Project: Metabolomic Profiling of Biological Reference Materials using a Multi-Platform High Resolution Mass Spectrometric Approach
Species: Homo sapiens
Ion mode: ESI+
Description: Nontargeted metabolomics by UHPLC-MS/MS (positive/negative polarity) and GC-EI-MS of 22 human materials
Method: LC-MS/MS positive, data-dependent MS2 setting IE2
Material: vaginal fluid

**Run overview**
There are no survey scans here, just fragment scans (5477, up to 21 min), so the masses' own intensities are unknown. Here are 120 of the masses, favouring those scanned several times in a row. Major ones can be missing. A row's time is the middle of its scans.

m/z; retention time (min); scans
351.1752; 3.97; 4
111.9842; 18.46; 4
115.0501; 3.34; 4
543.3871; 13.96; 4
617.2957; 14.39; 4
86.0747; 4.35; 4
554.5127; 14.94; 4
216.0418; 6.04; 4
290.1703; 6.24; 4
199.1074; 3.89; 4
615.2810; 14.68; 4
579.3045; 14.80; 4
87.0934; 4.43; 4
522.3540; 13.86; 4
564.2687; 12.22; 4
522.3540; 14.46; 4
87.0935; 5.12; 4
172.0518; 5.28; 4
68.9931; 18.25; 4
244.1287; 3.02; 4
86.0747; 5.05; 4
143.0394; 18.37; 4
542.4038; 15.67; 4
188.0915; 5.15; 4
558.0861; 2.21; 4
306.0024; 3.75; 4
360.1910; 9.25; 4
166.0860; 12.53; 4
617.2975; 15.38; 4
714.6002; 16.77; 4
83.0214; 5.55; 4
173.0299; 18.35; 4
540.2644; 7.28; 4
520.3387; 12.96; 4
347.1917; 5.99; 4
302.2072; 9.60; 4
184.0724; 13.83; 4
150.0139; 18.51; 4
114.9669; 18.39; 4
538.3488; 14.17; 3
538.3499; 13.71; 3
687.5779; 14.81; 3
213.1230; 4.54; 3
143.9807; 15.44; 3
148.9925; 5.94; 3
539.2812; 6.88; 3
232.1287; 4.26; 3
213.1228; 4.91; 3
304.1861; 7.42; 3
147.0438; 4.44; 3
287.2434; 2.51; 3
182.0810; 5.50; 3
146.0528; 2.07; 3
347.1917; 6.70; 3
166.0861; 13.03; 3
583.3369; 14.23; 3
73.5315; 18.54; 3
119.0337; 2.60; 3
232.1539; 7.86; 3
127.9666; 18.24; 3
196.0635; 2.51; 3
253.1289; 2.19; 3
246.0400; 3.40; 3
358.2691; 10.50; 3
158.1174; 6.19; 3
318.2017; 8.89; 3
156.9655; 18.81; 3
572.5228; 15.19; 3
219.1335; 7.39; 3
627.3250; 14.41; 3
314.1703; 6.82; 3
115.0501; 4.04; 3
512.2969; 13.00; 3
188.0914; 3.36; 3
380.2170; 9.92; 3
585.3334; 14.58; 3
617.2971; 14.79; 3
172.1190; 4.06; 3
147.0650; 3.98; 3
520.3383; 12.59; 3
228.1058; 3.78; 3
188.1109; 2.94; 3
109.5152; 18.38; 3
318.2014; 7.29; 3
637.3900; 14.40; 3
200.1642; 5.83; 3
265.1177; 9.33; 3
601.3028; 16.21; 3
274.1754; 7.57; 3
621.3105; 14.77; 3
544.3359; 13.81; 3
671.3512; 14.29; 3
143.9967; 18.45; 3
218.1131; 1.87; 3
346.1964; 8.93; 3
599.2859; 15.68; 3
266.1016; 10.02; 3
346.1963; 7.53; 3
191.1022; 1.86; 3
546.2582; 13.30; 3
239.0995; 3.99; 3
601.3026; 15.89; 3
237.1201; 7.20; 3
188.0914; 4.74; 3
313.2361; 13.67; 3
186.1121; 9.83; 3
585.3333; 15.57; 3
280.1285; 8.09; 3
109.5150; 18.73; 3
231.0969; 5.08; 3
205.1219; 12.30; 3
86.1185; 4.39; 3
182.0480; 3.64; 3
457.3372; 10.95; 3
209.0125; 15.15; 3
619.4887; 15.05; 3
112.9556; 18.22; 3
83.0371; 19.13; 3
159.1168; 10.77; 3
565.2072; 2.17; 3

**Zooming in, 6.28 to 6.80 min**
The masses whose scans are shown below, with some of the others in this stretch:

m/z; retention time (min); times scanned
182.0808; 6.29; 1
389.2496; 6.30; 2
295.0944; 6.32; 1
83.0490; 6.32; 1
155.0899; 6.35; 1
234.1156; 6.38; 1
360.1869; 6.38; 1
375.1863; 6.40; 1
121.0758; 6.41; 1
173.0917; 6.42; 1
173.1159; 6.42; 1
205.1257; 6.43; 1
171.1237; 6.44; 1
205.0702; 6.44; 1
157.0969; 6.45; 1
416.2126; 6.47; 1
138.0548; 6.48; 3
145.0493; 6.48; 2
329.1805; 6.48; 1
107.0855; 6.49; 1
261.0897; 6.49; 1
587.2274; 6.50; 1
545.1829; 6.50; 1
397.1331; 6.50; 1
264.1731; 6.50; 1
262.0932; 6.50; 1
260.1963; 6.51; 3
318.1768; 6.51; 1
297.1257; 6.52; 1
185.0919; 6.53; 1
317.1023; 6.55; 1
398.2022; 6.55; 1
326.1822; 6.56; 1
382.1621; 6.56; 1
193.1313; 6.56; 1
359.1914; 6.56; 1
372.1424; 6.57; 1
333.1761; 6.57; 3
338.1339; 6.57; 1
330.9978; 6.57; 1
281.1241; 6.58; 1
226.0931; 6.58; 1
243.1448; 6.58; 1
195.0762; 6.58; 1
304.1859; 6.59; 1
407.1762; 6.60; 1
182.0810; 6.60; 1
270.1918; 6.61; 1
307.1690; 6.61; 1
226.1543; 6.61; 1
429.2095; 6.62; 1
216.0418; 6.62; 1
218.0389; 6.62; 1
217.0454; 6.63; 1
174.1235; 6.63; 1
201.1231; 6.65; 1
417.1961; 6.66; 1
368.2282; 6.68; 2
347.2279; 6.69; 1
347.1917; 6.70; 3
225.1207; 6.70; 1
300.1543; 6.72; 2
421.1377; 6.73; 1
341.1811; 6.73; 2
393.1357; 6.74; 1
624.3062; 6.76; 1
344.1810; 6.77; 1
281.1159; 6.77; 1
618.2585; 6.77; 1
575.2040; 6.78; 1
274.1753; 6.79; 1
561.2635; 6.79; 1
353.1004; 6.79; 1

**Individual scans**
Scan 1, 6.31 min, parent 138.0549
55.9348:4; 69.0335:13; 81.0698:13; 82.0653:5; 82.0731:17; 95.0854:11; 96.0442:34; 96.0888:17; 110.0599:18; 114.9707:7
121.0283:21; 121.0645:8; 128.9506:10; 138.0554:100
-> Ion formula C7H8NO2+; adduct and structure open.
Peak assignments:
69.0335 C4H5O+ loss of C3H3NO
82.0653 C5H8N+ loss of C2O2
96.0442 C5H6NO+ loss of C2H2O
110.0599 C6H8NO+ loss of CO
121.0283 C7H5O2+ loss of NH3
138.0554 C7H8NO2+ (precursor)

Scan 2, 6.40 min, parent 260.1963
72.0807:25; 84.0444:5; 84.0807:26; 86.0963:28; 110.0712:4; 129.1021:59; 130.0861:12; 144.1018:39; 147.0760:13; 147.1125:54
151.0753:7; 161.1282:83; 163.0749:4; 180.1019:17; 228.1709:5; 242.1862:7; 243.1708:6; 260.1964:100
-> C12H26N3O3+; most likely C12H25N3O3 as [M+H]+. No structure assigned. Likely class: Carboxylic acids and derivatives.
Peak assignments:
72.0807 C4H10N+
84.0444 C4H6NO+
84.0807 C5H10N+
86.0963 C5H12N+
110.0712 C5H8N3+
129.1021 C6H13N2O+
130.0861 C6H12NO2+
144.1018 C7H14NO2+
147.0760 C5H11N2O3+
147.1125 C6H15N2O2+
161.1282 C7H17N2O2+ loss of C5H9NO
228.1709 C11H22N3O2+ loss of CH4O
242.1862 C12H24N3O2+ loss of H2O
243.1708 C12H23N2O3+ loss of NH3
260.1964 C12H26N3O3+ (precursor)

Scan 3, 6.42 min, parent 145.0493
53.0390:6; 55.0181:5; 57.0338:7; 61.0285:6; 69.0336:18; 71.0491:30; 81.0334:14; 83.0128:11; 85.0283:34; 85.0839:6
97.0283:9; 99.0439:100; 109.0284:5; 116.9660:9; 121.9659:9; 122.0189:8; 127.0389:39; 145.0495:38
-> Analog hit: Monomethyl glutaric acid | COC(=O)CCCC(=O)O | [M+H-H2O]+ | delta +15.9949 | +O. Ion formula C6H9O4+. Reads as an extra oxygen (hydroxylated or oxidized form). The link is tentative.
Peak assignments:
53.0390 C4H5+ loss of C2H4O4
55.0181 C3H3O+ loss of C3H6O3
57.0338 C3H5O+ loss of C3H4O3
61.0285 C2H5O2+ loss of C4H4O2
69.0336 C4H5O+ loss of C2H4O3
71.0491 C4H7O+ loss of C2H2O3
81.0334 C5H5O+ loss of CH2O2 + H2O
85.0283 C4H5O2+ loss of C2H4O2
97.0283 C5H5O2+ loss of CH4O2
99.0439 C5H7O2+ loss of CH2O2
127.0389 C6H7O3+ loss of H2O
145.0495 C6H9O4+ (precursor)

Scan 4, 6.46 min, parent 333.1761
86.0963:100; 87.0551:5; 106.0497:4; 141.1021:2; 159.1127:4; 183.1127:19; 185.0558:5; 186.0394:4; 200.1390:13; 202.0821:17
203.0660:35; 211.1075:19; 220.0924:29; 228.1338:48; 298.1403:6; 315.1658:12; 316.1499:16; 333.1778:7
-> C13H25N4O6+; most likely C13H24N4O6 as [M+H]+. No structure assigned. Likely class: Polypeptides.
Peak assignments:
86.0963 C5H12N+
87.0551 C3H7N2O+
183.1127 C9H15N2O2+
185.0558 C7H9N2O4+
200.1390 C9H18N3O2+
202.0821 C7H12N3O4+
203.0660 C7H11N2O5+
211.1075 C10H15N2O3+
220.0924 C7H14N3O5+
228.1338 C10H18N3O3+
298.1403 C13H20N3O5+ loss of H2O + NH3
315.1658 C13H23N4O5+ loss of H2O
316.1499 C13H22N3O6+ loss of NH3
333.1778 C13H25N4O6+ (precursor)

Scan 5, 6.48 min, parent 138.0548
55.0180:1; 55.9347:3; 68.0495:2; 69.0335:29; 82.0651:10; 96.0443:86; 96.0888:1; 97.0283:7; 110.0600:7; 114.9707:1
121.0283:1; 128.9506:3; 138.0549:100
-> Ion formula C7H8NO2+; adduct and structure open. May be an in-source fragment.
Peak assignments:
69.0335 C4H5O+ loss of C3H3NO
82.0651 C5H8N+ loss of C2O2
96.0443 C5H6NO+ loss of C2H2O
97.0283 C5H5O2+ loss of C2H3N
110.0600 C6H8NO+ loss of CO
138.0549 C7H8NO2+ (precursor)

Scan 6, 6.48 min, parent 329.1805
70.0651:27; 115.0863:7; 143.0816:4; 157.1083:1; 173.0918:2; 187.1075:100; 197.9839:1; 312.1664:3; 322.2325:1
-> Tentatively CC(N)C(=O)NC(C)C(=O)N1CCCC1C(=O)NC(C)C(=O)O or a related isomer (C14H24N4O5, [M+H]+).
Peak assignments:
70.0651 C4H8N+
115.0863 C5H11N2O+
143.0816 C6H11N2O2+
187.1075 C8H15N2O3+

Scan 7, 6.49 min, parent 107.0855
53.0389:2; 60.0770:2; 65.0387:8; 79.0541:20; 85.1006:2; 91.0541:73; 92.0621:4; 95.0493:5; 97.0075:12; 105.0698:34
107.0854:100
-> Ion formula C8H11+; adduct and structure open.
Peak assignments:
65.0387 C5H5+ loss of C3H6
79.0541 C6H7+ loss of C2H4
91.0541 C7H7+ loss of CH4
107.0854 C8H11+ (precursor)

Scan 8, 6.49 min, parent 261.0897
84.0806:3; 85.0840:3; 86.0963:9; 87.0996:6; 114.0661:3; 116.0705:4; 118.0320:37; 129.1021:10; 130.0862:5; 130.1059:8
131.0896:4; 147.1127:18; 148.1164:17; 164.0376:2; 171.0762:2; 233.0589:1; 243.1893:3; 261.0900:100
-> Ion formula probably C10H17N2O4S+. This spectrum alone may not be enough to confirm it.
Structure candidates for C10H16N2O4S [M+H]+, most likely first:
CS(=O)(=O)CCC1NC(=O)C2CCCN2C1=O (in silico): 11%
other: 89%
Peak assignments:
84.0806 C5H10N+
86.0963 C5H12N+
116.0705 C5H10NO2+
118.0320 C4H8NOS+
129.1021 C6H13N2O+
130.0862 C6H12NO2+
131.0896 C7H15S+
147.1127 C6H15N2O2+
164.0376 C5H10NO3S+ loss of C5H7NO
171.0762 C7H11N2O3+ loss of C3H6OS
261.0900 C10H17N2O4S+ (precursor)

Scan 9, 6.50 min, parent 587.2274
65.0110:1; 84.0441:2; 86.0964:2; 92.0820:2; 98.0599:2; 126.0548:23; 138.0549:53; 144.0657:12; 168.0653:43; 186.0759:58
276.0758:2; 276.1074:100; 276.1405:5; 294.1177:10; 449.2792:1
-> Ion formula C22H39N2O16+; adduct and structure open. Likely class: Organooxygen compounds.
Peak assignments:
126.0548 C6H8NO2+
138.0549 C7H8NO2+
144.0657 C6H10NO3+
168.0653 C8H10NO3+
186.0759 C8H12NO4+
276.1074 C11H18NO7+
294.1177 C11H20NO8+

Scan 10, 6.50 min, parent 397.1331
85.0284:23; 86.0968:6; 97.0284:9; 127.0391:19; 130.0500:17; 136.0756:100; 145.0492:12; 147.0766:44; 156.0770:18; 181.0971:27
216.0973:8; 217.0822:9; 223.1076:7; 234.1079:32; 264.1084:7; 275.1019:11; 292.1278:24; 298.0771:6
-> Small ions: 147.0766 C5H11N2O3+, 145.0492 C6H9O4+, 136.0756 C8H10NO+, 130.0500 C5H8NO3+, 127.0391 C6H7O3+, 97.0284 C5H5O2+, 86.0968 C5H12N+, 85.0284 C4H5O2+.

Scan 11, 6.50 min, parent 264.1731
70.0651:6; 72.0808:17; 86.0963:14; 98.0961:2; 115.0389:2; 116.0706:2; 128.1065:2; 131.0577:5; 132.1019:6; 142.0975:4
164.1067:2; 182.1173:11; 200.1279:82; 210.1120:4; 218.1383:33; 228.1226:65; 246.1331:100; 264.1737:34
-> Small ions: 132.1019 C6H14NO2+, 86.0963 C5H12N+, 72.0808 C4H10N+, 70.0651 C4H8N+.

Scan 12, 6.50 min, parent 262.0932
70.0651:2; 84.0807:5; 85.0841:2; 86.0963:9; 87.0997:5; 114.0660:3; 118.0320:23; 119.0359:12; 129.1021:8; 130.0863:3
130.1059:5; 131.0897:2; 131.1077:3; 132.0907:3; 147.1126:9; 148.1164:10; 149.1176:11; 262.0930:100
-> Small ions: 147.1126 C6H15N2O2+, 130.0863 C6H12NO2+, 129.1021 C6H13N2O+, 114.0660 C4H8N3O+, 86.0963 C5H12N+, 84.0807 C5H10N+, 70.0651 C4H8N+.

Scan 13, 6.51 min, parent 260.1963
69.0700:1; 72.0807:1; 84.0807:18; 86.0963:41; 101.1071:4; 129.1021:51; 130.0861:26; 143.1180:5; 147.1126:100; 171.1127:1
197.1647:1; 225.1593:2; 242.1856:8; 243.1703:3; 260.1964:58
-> Ion formula C12H26N3O3+; adduct and structure open. Likely class: Carboxylic acids and derivatives.
Peak assignments:
84.0807 C5H10N+
86.0963 C5H12N+
129.1021 C6H13N2O+
130.0861 C6H12NO2+
143.1180 C7H15N2O+
147.1126 C6H15N2O2+
242.1856 C12H24N3O2+ loss of H2O
260.1964 C12H26N3O3+ (precursor)

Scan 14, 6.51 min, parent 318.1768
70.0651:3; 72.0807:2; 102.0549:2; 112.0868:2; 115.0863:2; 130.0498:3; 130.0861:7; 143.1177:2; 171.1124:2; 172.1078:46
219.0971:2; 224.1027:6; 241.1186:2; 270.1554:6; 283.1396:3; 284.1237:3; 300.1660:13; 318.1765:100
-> C12H24N5O5+; most likely C12H23N5O5 as [M+H]+. No structure assigned.
Peak assignments:
70.0651 C4H8N+
72.0807 C4H10N+
102.0549 C4H8NO2+
112.0868 C5H10N3+
115.0863 C5H11N2O+
130.0498 C5H8NO3+
130.0861 C6H12NO2+
171.1124 C8H15N2O2+
172.1078 C7H14N3O2+
219.0971 C8H15N2O5+ loss of C4H9N3
224.1027 C10H14N3O3+
241.1186 C11H17N2O4+ loss of CH7N3O
270.1554 C11H20N5O3+ loss of CH4O2
283.1396 C12H19N4O4+ loss of H2O + NH3
300.1660 C12H22N5O4+ loss of H2O
318.1765 C12H24N5O5+ (precursor)

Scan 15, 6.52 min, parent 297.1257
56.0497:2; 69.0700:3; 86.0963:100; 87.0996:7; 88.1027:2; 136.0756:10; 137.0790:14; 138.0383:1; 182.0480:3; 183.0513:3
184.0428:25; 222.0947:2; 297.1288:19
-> Candidate ion formulas, none certain: C14H21N2O3S+ 0.56. Top candidate: [M+H]+ of C14H20N2O3S. Under C14H21N2O3S+: fragments: 184.0428 C8H10NO2S+, 136.0756 C8H10NO+, 86.0963 C5H12N+.

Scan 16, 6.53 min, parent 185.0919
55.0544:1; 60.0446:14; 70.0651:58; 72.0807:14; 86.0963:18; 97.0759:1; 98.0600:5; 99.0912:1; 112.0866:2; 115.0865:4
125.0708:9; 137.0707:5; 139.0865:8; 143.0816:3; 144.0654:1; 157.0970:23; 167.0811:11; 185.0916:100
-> Ion formula C8H13N2O3+; adduct and structure open. Likely class: Carboxylic acids and derivatives.
Structure candidates for C8H12N2O3 [M+H]+, most likely first:
O=C1NC(CO)C(=O)N2CCCC12: 47%
other: 53%
Peak assignments:
60.0446 C2H6NO+
70.0651 C4H8N+
72.0807 C4H10N+
86.0963 C5H12N+ loss of C3HNO3
98.0600 C5H8NO+ loss of C3H5NO2
115.0865 C5H11N2O+ loss of C3H2O2
125.0708 C6H9N2O+ loss of C2H4O2
137.0707 C7H9N2O+ loss of CH4O2
139.0865 C7H11N2O+ loss of CH2O2
143.0816 C6H11N2O2+ loss of C2H2O
157.0970 C7H13N2O2+ loss of CO
167.0811 C8H11N2O2+ loss of H2O
185.0916 C8H13N2O3+ (precursor)

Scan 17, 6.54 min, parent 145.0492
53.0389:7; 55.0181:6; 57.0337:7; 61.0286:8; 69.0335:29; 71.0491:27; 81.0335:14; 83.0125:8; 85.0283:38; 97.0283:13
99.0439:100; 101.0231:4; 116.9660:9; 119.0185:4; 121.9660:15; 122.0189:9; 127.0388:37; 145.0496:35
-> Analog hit: Monomethyl glutaric acid | COC(=O)CCCC(=O)O | [M+H-H2O]+ | delta +15.9949 | +O. That gives C6H9O4+. Likely change: an extra oxygen (hydroxylated or oxidized form). The formula is firmer than the structure.
Peak assignments:
53.0389 C4H5+ loss of C2H4O4
55.0181 C3H3O+ loss of C3H6O3
57.0337 C3H5O+ loss of C3H4O3
61.0286 C2H5O2+ loss of C4H4O2
69.0335 C4H5O+ loss of C2H4O3
71.0491 C4H7O+ loss of C2H2O3
81.0335 C5H5O+ loss of CH2O2 + H2O
85.0283 C4H5O2+ loss of C2H4O2
97.0283 C5H5O2+ loss of CH4O2
99.0439 C5H7O2+ loss of CH2O2
101.0231 C4H5O3+ loss of C2H4O
127.0388 C6H7O3+ loss of H2O
145.0496 C6H9O4+ (precursor)

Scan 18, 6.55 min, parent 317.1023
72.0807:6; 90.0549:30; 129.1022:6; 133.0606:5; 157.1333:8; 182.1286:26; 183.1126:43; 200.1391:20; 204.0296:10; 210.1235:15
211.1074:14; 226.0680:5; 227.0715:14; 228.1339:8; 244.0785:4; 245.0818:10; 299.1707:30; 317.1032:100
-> Small ions: 157.1333 C8H17N2O+, 129.1022 C6H13N2O+, 90.0549 C3H8NO2+, 72.0807 C4H10N+.

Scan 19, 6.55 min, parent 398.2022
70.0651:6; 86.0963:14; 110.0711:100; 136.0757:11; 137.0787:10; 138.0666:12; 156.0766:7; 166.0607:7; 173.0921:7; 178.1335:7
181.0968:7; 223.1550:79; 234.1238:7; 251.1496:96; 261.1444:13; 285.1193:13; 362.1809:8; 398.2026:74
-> C17H28N5O6+; most likely C17H27N5O6 as [M+H]+. No structure assigned.
Peak assignments:
70.0651 C4H8N+
86.0963 C5H12N+
110.0711 C5H8N3+
136.0757 C8H10NO+
138.0666 C6H8N3O+
156.0766 C6H10N3O2+
166.0607 C7H8N3O2+
173.0921 C7H13N2O3+
178.1335 C10H16N3+
181.0968 C9H13N2O2+
223.1550 C11H19N4O+
234.1238 C12H16N3O2+
251.1496 C12H19N4O2+
261.1444 C11H21N2O5+
285.1193 C11H17N4O5+
362.1809 C17H24N5O4+ loss of 2 H2O
398.2026 C17H28N5O6+ (precursor)

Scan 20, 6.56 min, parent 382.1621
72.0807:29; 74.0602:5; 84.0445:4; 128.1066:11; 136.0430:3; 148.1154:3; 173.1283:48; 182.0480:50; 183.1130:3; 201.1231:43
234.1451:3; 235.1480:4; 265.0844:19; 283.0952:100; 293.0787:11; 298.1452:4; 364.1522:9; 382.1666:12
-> Small ions: 173.1283 C8H17N2O2+, 128.1066 C7H14NO+, 74.0602 C3H8NO+, 72.0807 C4H10N+. Candidate ion formulas, none certain: C14H28N3O7S+ 0.19.

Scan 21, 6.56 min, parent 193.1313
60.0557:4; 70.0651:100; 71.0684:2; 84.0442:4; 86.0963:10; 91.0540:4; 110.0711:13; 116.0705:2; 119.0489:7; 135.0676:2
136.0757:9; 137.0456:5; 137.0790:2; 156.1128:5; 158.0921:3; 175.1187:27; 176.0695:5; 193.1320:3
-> Small ions: 86.0963 C5H12N+, 70.0651 C4H8N+.

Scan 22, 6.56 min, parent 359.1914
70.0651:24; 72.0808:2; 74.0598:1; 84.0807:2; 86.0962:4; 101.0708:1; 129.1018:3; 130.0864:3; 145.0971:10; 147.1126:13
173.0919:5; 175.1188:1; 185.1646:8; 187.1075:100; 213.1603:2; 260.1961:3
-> Ion formula probably C15H27N4O6+.
Structure candidates for C15H26N4O6 [M+H]+, most likely first:
Ala-Thr-Ala-Pro, CC(N)C(=O)NC(C(=O)NC(C)C(=O)N1CCCC1C(=O)O)C(C)O: 8%
CC(NC(=O)C1CCCN1C(=O)C(C)NC(=O)C(N)C(C)O)C(=O)O (in silico): 7%
CC(N)C(=O)NC(C(=O)N1CCCC1C(=O)NC(C)C(=O)O)C(C)O (in silico): 6%
other: 79%
Peak assignments:
70.0651 C4H8N+
86.0962 C5H12N+
145.0971 C6H13N2O2+
147.1126 C6H15N2O2+
173.0919 C7H13N2O3+
185.1646 C10H21N2O+
187.1075 C8H15N2O3+

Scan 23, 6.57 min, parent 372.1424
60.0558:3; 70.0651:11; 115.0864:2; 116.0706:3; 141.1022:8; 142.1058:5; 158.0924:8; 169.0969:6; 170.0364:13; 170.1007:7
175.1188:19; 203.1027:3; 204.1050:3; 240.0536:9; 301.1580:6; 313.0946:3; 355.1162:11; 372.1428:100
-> C15H23ClN5O4+; most likely C15H22ClN5O4 as [M+H]+. No structure assigned. Likely class: Carboxylic acids and derivatives.
Structure candidates for C15H22ClN5O4 [M+H]+, most likely first:
N=C(N)NCCCC(NC(=O)C(N)Cc1ccc(O)c(Cl)c1)C(=O)O (in silico): 24%
other: 76%
Peak assignments:
70.0651 C4H8N+
115.0864 C5H11N2O+
116.0706 C5H10NO2+
141.1022 C7H13N2O+
158.0924 C6H12N3O2+
169.0969 C8H13N2O2+
170.0364 C8H9ClNO+
175.1188 C6H15N4O2+
203.1027 C8H15N2O4+
240.0536 C10H11ClN3O2+
313.0946 C14H18ClN2O4+ loss of CH5N3
355.1162 C15H20ClN4O4+ loss of NH3
372.1428 C15H23ClN5O4+ (precursor)

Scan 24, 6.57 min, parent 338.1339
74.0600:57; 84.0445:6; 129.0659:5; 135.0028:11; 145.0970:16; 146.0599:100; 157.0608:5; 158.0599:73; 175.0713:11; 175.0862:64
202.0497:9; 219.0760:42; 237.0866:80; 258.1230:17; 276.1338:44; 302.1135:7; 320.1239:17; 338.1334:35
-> C15H20N3O6+; most likely C15H19N3O6 as [M+H]+. No structure assigned. Likely class: Carboxylic acids and derivatives.
Structure candidates for C15H19N3O6 [M+H]+, most likely first:
CC(O)C(N)C(=O)NC(CC1(O)C(=O)Nc2ccccc21)C(=O)O (in silico): 15%
other: 85%
Peak assignments:
74.0600 C3H8NO+
84.0445 C4H6NO+
129.0659 C5H9N2O2+
135.0028 C2H3N2O5+
145.0970 C6H13N2O2+
146.0599 C9H8NO+
157.0608 C6H9N2O3+
158.0599 C10H8NO+
175.0713 C6H11N2O4+
175.0862 C10H11N2O+
202.0497 C11H8NO3+
219.0760 C11H11N2O3+
237.0866 C11H13N2O4+
258.1230 C14H16N3O2+ loss of CH4O4
276.1338 C14H18N3O3+ loss of CH2O3
302.1135 C15H16N3O4+ loss of 2 H2O
320.1239 C15H18N3O5+ loss of H2O
338.1334 C15H20N3O6+ (precursor)

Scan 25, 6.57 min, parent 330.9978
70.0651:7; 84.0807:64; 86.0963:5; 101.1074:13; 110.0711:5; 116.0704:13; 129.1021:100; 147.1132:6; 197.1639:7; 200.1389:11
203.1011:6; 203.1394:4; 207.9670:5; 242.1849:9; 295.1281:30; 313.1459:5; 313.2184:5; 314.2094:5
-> Small ions: 129.1021 C6H13N2O+, 116.0704 C5H10NO2+, 101.1074 C5H13N2+, 86.0963 C5H12N+, 84.0807 C5H10N+, 70.0651 C4H8N+.

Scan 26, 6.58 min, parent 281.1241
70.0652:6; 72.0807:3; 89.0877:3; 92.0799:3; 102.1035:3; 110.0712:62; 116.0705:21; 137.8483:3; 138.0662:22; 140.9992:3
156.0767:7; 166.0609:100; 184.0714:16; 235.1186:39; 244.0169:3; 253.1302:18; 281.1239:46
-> C12H17N4O4+; most likely C12H16N4O4 as [M+H]+. No structure assigned. Likely class: Carboxylic acids and derivatives.
Structure candidates for C12H16N4O4 [M+H]+, most likely first:
O=CNC(Cc1cnc[nH]1)C(=O)N1CCCC1C(=O)O (in silico): 16%
other: 84%
Peak assignments:
70.0652 C4H8N+
110.0712 C5H8N3+
116.0705 C5H10NO2+
138.0662 C6H8N3O+
156.0767 C6H10N3O2+
166.0609 C7H8N3O2+
184.0714 C7H10N3O3+ loss of C5H7NO
235.1186 C11H15N4O2+ loss of CH2O2
281.1239 C12H17N4O4+ (precursor)

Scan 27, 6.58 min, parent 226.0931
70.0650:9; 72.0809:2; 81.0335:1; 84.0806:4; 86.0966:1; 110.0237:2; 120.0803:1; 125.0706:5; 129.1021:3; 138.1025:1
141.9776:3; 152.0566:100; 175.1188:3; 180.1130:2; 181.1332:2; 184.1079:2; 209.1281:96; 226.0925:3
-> Tentatively Acyclovir, Nc1nc(O)c2ncn(COCCO)c2n1 or a related isomer (C8H11N5O3, [M+H]+). Likely class: Imidazopyrimidines.
Structure candidates for C8H11N5O3 [M+H]+, most likely first:
Acyclovir, Nc1nc(O)c2ncn(COCCO)c2n1: 39%
6-amino-9-(2-hydroxyethoxymethyl)-7H-purin-8-one, Nc1ncnc2c1[nH]c(=O)n2COCCO: 4%
2-amino-7-(2-hydroxyethoxymethyl)-1H-purin-6-one, Nc1nc2ncn(COCCO)c2c(=O)[nH]1: 3%
other: 54%
Peak assignments:
70.0650 C4H8N+
125.0706 C6H9N2O+
152.0566 C5H6N5O+ loss of C3H6O2
226.0925 C8H12N5O3+ (precursor)

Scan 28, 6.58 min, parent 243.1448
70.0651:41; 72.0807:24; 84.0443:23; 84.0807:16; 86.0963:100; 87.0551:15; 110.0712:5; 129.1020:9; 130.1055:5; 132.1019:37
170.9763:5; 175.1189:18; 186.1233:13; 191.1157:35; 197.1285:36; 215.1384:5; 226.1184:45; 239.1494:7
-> Ion formula probably C10H19N4O3+.
Peak assignments:
70.0651 C4H8N+
72.0807 C4H10N+
84.0443 C4H6NO+
84.0807 C5H10N+
86.0963 C5H12N+
87.0551 C3H7N2O+
110.0712 C5H8N3+
129.1020 C6H13N2O+
132.1019 C6H14NO2+
175.1189 C6H15N4O2+ loss of C4H4O
186.1233 C8H16N3O2+ loss of C2H3NO
226.1184 C10H16N3O3+ loss of NH3

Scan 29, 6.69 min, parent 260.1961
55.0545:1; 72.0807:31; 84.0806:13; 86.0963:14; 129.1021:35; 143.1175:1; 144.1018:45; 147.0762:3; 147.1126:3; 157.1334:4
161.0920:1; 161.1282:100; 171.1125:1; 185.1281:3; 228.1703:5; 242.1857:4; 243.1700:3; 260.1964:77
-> Ion formula C12H26N3O3+; adduct and structure open.
Peak assignments:
72.0807 C4H10N+
84.0806 C5H10N+
86.0963 C5H12N+
129.1021 C6H13N2O+
144.1018 C7H14NO2+
161.1282 C7H17N2O2+ loss of C5H9NO
228.1703 C11H22N3O2+ loss of CH4O
260.1964 C12H26N3O3+ (precursor)

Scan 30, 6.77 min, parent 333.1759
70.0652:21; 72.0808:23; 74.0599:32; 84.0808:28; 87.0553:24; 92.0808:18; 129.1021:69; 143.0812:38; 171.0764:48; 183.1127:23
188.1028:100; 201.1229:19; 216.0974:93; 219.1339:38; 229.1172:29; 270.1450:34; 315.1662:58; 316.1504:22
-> C13H25N4O6+; most likely C13H24N4O6 as [M+H]+. No structure assigned.
Structure candidates for C13H24N4O6 [M+H]+, most likely first:
Asn-Thr-Val, CC(C)C(NC(=O)C(NC(=O)C(N)CC(N)=O)C(C)O)C(=O)O: 44%
other: 56%
Peak assignments:
70.0652 C4H8N+
72.0808 C4H10N+
74.0599 C3H8NO+
84.0808 C5H10N+
87.0553 C3H7N2O+
129.1021 C6H13N2O+
143.0812 C6H11N2O2+
171.0764 C7H11N2O3+
183.1127 C9H15N2O2+
188.1028 C7H14N3O3+
201.1229 C9H17N2O3+
216.0974 C8H14N3O4+
219.1339 C9H19N2O4+
229.1172 C10H17N2O4+
270.1450 C12H20N3O4+ loss of CH5NO2
315.1662 C13H23N4O5+ loss of H2O
316.1504 C13H22N3O6+ loss of NH3

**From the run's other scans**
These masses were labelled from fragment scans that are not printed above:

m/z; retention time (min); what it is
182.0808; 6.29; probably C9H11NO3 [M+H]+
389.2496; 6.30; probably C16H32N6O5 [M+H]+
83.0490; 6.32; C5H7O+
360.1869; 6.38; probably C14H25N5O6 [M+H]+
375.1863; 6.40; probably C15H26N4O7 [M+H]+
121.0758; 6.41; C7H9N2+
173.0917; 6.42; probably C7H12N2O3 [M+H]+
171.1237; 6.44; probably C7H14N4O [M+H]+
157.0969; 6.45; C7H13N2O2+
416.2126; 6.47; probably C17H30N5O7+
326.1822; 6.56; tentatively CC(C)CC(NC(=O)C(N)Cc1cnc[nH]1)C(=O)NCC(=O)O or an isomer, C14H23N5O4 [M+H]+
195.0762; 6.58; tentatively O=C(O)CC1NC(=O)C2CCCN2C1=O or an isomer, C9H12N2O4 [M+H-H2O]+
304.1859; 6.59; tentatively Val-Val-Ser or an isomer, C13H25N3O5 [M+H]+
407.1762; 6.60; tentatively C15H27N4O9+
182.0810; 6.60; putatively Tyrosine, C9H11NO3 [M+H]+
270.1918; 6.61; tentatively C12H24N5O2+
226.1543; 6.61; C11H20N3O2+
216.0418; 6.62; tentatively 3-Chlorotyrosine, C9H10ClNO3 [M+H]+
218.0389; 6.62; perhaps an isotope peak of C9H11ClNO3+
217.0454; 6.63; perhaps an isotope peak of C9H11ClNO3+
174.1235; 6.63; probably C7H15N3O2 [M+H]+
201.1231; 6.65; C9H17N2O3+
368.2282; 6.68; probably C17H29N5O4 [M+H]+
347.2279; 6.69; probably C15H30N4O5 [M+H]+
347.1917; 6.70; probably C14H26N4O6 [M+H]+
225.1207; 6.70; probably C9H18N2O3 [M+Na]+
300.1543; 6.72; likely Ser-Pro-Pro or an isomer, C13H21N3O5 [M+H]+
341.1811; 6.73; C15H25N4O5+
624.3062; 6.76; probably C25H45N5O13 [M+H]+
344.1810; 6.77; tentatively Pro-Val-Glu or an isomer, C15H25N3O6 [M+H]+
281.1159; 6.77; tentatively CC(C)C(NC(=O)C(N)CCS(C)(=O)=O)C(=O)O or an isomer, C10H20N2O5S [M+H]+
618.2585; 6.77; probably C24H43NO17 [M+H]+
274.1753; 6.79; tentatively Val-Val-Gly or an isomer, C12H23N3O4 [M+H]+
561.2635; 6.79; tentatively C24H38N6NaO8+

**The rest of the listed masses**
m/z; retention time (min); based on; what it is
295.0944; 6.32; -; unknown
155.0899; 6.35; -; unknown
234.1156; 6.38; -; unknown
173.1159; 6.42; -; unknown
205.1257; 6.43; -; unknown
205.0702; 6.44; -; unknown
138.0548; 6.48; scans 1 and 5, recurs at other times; C7H8NO2+ (perhaps background, or a peak's tail)
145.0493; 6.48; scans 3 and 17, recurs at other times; C6H9O4+ (perhaps background, or a peak's tail)
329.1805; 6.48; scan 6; tentatively CC(N)C(=O)NC(C)C(=O)N1CCCC1C(=O)NC(C)C(=O)O or an isomer, C14H24N4O5 [M+H]+
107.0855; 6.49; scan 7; C8H11+
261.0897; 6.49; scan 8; tentatively C10H17N2O4S+
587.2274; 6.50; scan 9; C22H39N2O16+
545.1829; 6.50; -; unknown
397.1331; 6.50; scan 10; unknown
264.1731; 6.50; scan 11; unknown
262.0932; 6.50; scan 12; unknown
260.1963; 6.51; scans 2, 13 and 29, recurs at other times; probably C12H25N3O3 [M+H]+ (perhaps background, or a peak's tail)
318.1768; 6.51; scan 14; probably C12H23N5O5 [M+H]+
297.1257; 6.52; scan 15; unknown
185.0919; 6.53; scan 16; C8H13N2O3+
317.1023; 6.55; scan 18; unknown
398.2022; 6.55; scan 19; probably C17H27N5O6 [M+H]+
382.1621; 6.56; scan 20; unknown
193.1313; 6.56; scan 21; unknown
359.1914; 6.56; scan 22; tentatively C15H27N4O6+
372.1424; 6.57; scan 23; probably C15H22ClN5O4 [M+H]+
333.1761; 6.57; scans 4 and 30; probably C13H24N4O6 [M+H]+
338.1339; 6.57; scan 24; probably C15H19N3O6 [M+H]+
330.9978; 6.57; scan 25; unknown
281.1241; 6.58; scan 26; probably C12H16N4O4 [M+H]+
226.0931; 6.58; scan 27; tentatively Acyclovir or an isomer, C8H11N5O3 [M+H]+
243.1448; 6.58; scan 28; tentatively C10H19N4O3+
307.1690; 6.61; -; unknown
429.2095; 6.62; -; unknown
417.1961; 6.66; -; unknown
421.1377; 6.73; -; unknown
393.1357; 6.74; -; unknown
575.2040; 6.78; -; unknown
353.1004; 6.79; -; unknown